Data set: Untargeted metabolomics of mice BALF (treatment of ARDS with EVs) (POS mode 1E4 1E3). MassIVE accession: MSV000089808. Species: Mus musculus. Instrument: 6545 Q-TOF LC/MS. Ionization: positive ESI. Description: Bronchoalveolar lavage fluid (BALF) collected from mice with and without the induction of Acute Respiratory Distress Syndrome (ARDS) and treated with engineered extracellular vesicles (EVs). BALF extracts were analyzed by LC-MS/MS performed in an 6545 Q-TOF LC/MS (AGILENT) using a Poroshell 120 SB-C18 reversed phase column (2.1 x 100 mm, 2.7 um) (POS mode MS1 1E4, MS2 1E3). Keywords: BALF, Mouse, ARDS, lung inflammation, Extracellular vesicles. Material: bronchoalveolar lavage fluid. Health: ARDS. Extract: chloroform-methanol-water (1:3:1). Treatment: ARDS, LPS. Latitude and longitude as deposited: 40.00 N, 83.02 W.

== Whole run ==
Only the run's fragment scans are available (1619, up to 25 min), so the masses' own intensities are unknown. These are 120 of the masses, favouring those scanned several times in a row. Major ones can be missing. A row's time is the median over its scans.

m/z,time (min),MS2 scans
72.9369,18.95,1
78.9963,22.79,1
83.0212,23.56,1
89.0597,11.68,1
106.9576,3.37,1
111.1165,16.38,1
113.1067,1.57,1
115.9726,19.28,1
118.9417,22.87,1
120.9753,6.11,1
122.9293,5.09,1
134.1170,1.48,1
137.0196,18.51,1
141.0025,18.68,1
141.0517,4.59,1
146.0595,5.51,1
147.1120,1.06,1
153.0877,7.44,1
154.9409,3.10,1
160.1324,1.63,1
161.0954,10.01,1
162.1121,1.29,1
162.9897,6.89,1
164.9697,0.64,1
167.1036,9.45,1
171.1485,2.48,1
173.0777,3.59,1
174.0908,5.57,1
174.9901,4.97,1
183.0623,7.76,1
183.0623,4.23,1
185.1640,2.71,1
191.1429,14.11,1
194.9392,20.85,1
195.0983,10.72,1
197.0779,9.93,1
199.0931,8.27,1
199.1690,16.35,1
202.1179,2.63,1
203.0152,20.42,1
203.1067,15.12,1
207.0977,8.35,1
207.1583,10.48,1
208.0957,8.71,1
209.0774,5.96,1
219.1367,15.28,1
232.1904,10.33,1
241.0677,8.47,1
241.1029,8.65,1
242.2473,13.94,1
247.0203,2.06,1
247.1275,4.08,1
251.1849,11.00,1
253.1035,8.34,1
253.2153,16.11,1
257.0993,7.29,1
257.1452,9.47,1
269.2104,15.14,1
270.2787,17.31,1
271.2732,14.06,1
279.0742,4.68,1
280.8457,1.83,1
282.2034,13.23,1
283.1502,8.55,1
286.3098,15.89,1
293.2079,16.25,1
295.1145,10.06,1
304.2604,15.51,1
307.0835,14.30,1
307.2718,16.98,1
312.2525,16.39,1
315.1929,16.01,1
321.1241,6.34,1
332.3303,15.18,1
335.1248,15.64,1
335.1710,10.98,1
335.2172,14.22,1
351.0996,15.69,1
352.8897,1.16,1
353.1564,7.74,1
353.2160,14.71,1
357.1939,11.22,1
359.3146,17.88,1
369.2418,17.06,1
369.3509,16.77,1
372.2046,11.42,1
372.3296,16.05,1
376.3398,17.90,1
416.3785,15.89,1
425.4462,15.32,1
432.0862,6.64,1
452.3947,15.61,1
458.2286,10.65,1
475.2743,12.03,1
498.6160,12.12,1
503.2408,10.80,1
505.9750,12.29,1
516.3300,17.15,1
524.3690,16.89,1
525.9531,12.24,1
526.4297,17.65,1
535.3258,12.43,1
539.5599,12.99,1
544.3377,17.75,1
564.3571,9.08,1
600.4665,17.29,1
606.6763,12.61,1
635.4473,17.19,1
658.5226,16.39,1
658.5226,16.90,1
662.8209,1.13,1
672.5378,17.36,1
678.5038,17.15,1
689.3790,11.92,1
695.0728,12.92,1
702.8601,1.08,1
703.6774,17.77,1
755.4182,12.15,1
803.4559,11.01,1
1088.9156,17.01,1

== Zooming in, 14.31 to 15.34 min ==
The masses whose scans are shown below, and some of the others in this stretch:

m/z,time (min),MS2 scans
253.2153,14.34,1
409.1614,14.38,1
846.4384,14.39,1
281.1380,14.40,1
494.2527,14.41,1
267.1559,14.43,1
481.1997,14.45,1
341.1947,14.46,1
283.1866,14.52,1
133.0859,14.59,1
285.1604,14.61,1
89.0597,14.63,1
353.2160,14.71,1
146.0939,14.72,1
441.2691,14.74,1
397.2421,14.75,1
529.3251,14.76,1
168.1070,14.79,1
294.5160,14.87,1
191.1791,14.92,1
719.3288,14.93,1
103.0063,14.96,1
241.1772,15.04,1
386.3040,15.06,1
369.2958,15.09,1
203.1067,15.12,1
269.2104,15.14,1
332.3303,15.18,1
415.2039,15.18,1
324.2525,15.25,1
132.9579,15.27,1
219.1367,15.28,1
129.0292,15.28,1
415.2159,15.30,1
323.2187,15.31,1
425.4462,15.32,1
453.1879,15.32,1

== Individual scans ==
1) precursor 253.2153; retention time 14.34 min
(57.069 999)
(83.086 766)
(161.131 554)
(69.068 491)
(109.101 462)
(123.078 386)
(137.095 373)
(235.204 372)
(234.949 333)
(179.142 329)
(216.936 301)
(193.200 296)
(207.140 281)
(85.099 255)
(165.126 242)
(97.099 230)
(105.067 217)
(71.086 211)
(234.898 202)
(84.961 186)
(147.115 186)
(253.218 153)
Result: Ion formula C16H29O2+; adduct and structure open. Some main peaks are unassigned, so the spectrum may be mixed.

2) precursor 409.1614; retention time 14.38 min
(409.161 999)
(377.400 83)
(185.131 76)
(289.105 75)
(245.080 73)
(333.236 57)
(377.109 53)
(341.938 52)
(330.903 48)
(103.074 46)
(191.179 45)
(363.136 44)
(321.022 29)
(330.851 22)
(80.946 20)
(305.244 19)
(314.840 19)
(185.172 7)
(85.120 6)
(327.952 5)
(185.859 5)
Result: Tentative composition C22H26NaO6+. Another ion of the same compound would help confirm this.

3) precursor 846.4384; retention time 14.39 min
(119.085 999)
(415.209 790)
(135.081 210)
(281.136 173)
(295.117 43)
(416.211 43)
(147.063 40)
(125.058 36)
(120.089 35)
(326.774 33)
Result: Unknown.

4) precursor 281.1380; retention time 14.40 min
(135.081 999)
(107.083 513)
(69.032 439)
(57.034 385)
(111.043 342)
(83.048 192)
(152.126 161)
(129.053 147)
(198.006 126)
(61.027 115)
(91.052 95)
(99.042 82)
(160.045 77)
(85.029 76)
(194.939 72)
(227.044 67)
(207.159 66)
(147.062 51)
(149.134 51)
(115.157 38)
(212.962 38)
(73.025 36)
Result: Ion formula C15H21O5+; adduct and structure open. Confidence 1.00.
Annotated peaks: 57.034: C3H5O+; 61.027: C2H5O2+; 69.032: C4H5O+; 83.048: C5H7O+; 85.029: C4H5O2+; 111.043: C6H7O2+; 129.053: C6H9O3+; 135.081: C9H11O+
Chance of each structure for C15H22O6 [M+H-H2O]+: Cc1ccc(C2OC(CO)C(O)C(C(O)CO)O2)cc1C, p=18%; Cc1ccc(C2OCC(O)C(C(O)C(O)CO)O2)cc1C, p=8%; not listed, p=74%

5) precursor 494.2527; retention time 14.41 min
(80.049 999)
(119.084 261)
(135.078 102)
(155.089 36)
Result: Not annotated.

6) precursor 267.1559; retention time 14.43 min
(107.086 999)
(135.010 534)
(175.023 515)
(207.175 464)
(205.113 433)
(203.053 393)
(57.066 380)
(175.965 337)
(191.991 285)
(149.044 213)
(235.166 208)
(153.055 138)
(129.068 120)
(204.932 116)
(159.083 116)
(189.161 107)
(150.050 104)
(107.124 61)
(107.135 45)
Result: Tentative composition C15H23O4+. This scan alone may not settle the call. Some main peaks are unassigned, so the spectrum may be mixed.

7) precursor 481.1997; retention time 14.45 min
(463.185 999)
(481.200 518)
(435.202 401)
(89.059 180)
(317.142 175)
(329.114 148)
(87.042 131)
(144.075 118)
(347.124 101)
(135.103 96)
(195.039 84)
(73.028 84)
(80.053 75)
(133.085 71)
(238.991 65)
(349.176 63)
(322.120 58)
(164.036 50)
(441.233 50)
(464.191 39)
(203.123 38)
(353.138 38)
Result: Not annotated.

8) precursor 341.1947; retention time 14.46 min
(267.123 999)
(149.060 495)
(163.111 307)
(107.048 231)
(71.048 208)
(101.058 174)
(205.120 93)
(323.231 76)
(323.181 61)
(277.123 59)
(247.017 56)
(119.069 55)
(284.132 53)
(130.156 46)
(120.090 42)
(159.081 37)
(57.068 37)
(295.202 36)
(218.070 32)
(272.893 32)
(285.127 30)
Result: Likely formula C18H28O6 ([M+H]+, ion C18H29O6+). Confidence 0.97.
Annotated peaks: 71.048: C4H7O+; 101.058: C5H9O2+; 107.048: C7H7O+; 119.069: C5H11O3+; 163.111: C11H15O+; 205.120: C13H17O2+; 267.123: C14H19O5+
Chance of each structure for C18H28O6 [M+H]+: CC(C)(C)c1cc(CCC(=O)OCC(CO)(CO)CO)ccc1O (in silico), p=21%; not listed, p=79%

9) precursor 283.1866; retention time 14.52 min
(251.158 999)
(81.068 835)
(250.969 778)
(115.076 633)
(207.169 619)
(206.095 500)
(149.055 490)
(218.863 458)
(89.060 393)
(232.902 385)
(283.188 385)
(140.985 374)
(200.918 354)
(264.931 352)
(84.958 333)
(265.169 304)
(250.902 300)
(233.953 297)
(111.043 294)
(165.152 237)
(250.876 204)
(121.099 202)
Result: Tentative composition C14H28NaO4+. Some main peaks are unassigned, so the spectrum may be mixed.

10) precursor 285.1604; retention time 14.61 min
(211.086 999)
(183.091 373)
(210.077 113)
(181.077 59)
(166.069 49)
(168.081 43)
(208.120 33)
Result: Likely formula C17H20N2O2 ([M+H]+, ion C17H21N2O2+). Confidence 0.94.
Annotated peaks: 168.081: C12H10N+; 183.091: C12H11N2+; 210.077: C13H10N2O+•; 211.086: C13H11N2O+

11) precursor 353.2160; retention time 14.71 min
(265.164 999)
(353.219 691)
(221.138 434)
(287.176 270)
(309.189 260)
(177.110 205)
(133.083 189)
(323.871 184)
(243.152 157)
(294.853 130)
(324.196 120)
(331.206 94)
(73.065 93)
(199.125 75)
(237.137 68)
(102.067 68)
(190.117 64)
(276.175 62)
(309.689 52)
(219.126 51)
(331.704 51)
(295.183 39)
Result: Tentative formulas, best first: C16H33O8+ 0.32; C17H29N4O4+ 0.13.

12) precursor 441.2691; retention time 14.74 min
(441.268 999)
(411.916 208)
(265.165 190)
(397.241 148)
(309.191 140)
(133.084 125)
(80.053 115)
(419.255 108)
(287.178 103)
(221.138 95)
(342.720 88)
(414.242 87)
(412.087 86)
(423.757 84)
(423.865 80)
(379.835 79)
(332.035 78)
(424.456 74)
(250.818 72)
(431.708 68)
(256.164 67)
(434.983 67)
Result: Tentative composition C20H41O10+.

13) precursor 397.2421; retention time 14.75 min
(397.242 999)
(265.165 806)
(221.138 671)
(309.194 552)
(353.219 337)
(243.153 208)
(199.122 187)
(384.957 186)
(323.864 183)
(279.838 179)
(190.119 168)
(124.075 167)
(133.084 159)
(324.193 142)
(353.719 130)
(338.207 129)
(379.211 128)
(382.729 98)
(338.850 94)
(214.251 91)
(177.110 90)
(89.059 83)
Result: Tentative composition C18H37O9+.

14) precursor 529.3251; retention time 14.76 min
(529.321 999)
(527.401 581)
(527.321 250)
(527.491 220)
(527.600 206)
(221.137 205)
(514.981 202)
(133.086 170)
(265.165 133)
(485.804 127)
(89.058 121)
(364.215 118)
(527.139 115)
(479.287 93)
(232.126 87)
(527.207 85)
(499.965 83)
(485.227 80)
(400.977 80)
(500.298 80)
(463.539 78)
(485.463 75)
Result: Unknown.

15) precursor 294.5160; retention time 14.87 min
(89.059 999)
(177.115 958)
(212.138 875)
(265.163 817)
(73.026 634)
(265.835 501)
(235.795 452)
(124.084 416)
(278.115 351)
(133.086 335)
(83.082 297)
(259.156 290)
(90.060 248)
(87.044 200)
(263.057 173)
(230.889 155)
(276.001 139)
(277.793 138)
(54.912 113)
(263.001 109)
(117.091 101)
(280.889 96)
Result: Not annotated.

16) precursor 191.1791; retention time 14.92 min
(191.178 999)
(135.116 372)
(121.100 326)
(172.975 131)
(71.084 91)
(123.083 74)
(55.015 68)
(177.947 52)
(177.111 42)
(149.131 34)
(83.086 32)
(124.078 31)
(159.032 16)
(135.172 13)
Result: Tentative composition C14H23+. Confidence 0.84.
Annotated peaks: 71.084: C5H11+; 83.086: C6H11+; 121.100: C9H13+; 135.116: C10H15+; 149.131: C11H17+; 191.178: C14H23+ (precursor)

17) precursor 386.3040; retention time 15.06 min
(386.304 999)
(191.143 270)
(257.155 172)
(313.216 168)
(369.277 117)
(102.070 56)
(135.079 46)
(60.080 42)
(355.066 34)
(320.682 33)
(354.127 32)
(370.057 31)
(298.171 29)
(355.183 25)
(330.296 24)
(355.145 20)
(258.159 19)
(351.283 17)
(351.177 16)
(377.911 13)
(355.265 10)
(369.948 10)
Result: Ion formula C25H40NO2+; adduct and structure open. This scan alone may not settle the call.

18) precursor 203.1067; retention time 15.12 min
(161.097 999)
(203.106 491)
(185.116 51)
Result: Tentative composition C13H15O2+. This scan alone may not settle the call.

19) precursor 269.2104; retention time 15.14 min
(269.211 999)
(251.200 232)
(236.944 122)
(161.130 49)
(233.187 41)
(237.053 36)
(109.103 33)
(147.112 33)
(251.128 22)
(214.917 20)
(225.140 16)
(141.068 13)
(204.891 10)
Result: Tentative composition C16H29O3+. Confidence 0.85.
Annotated peaks: 233.187: C16H25O+; 251.200: C16H27O2+; 269.211: C16H29O3+ (precursor)

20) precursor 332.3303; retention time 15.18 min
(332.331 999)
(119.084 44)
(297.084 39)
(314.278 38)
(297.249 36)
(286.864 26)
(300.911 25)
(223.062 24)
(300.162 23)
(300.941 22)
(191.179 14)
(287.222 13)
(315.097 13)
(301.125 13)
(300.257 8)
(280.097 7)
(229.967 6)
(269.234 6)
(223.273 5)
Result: Ion formula C23H42N+; adduct and structure open. This scan alone may not settle the call.

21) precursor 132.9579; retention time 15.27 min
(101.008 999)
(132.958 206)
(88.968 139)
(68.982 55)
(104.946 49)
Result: Reads as inorganic or metal-containing ion. This scan alone may not settle the call. Confidence 0.72.

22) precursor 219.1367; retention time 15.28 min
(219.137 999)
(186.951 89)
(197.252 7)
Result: Tentative composition C14H19O2+. This scan alone may not settle the call.

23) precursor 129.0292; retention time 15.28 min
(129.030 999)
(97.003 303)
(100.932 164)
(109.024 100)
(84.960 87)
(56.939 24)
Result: Precursor loses HF to 109.024, CH4O to 97.003.

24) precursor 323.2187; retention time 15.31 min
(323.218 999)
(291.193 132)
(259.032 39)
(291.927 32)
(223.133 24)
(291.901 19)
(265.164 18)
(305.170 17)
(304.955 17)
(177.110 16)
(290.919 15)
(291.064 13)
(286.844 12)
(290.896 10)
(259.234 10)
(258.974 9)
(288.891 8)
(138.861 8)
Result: Tentative composition C19H31O4+. This scan alone may not settle the call.

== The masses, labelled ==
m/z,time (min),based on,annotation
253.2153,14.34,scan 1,probably C16H29O2+ (the spectrum may be mixed)
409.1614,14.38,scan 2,tentatively C22H26NaO6+
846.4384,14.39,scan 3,unassigned
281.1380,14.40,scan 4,C15H21O5+
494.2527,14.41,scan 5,unassigned
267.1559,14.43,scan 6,tentatively C15H23O4+ (the spectrum may be mixed)
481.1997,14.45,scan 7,unassigned
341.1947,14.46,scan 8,probably C18H28O6 [M+H]+
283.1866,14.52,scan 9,tentatively C14H28NaO4+ (the spectrum may be mixed)
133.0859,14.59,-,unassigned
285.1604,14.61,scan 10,probably C17H20N2O2 [M+H]+
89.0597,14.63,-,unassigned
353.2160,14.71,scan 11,unassigned
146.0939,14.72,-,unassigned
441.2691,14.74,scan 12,tentatively C20H41O10+
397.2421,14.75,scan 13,tentatively C18H37O9+
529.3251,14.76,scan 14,unassigned
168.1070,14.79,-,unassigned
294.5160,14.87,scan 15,unassigned
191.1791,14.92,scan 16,tentatively C14H23+
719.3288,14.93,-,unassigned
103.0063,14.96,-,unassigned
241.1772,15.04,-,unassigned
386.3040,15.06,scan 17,probably C25H40NO2+
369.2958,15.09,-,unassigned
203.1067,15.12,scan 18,tentatively C13H15O2+
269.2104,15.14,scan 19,tentatively C16H29O3+
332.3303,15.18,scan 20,probably C23H42N+
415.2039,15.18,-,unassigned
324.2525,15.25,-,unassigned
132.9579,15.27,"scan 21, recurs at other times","probably an inorganic or metal-containing ion (perhaps background, or a peak's tail)"
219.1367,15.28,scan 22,tentatively C14H19O2+
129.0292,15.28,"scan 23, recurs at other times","unassigned (perhaps background, or a peak's tail)"
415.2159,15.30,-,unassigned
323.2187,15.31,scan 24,tentatively C19H31O4+
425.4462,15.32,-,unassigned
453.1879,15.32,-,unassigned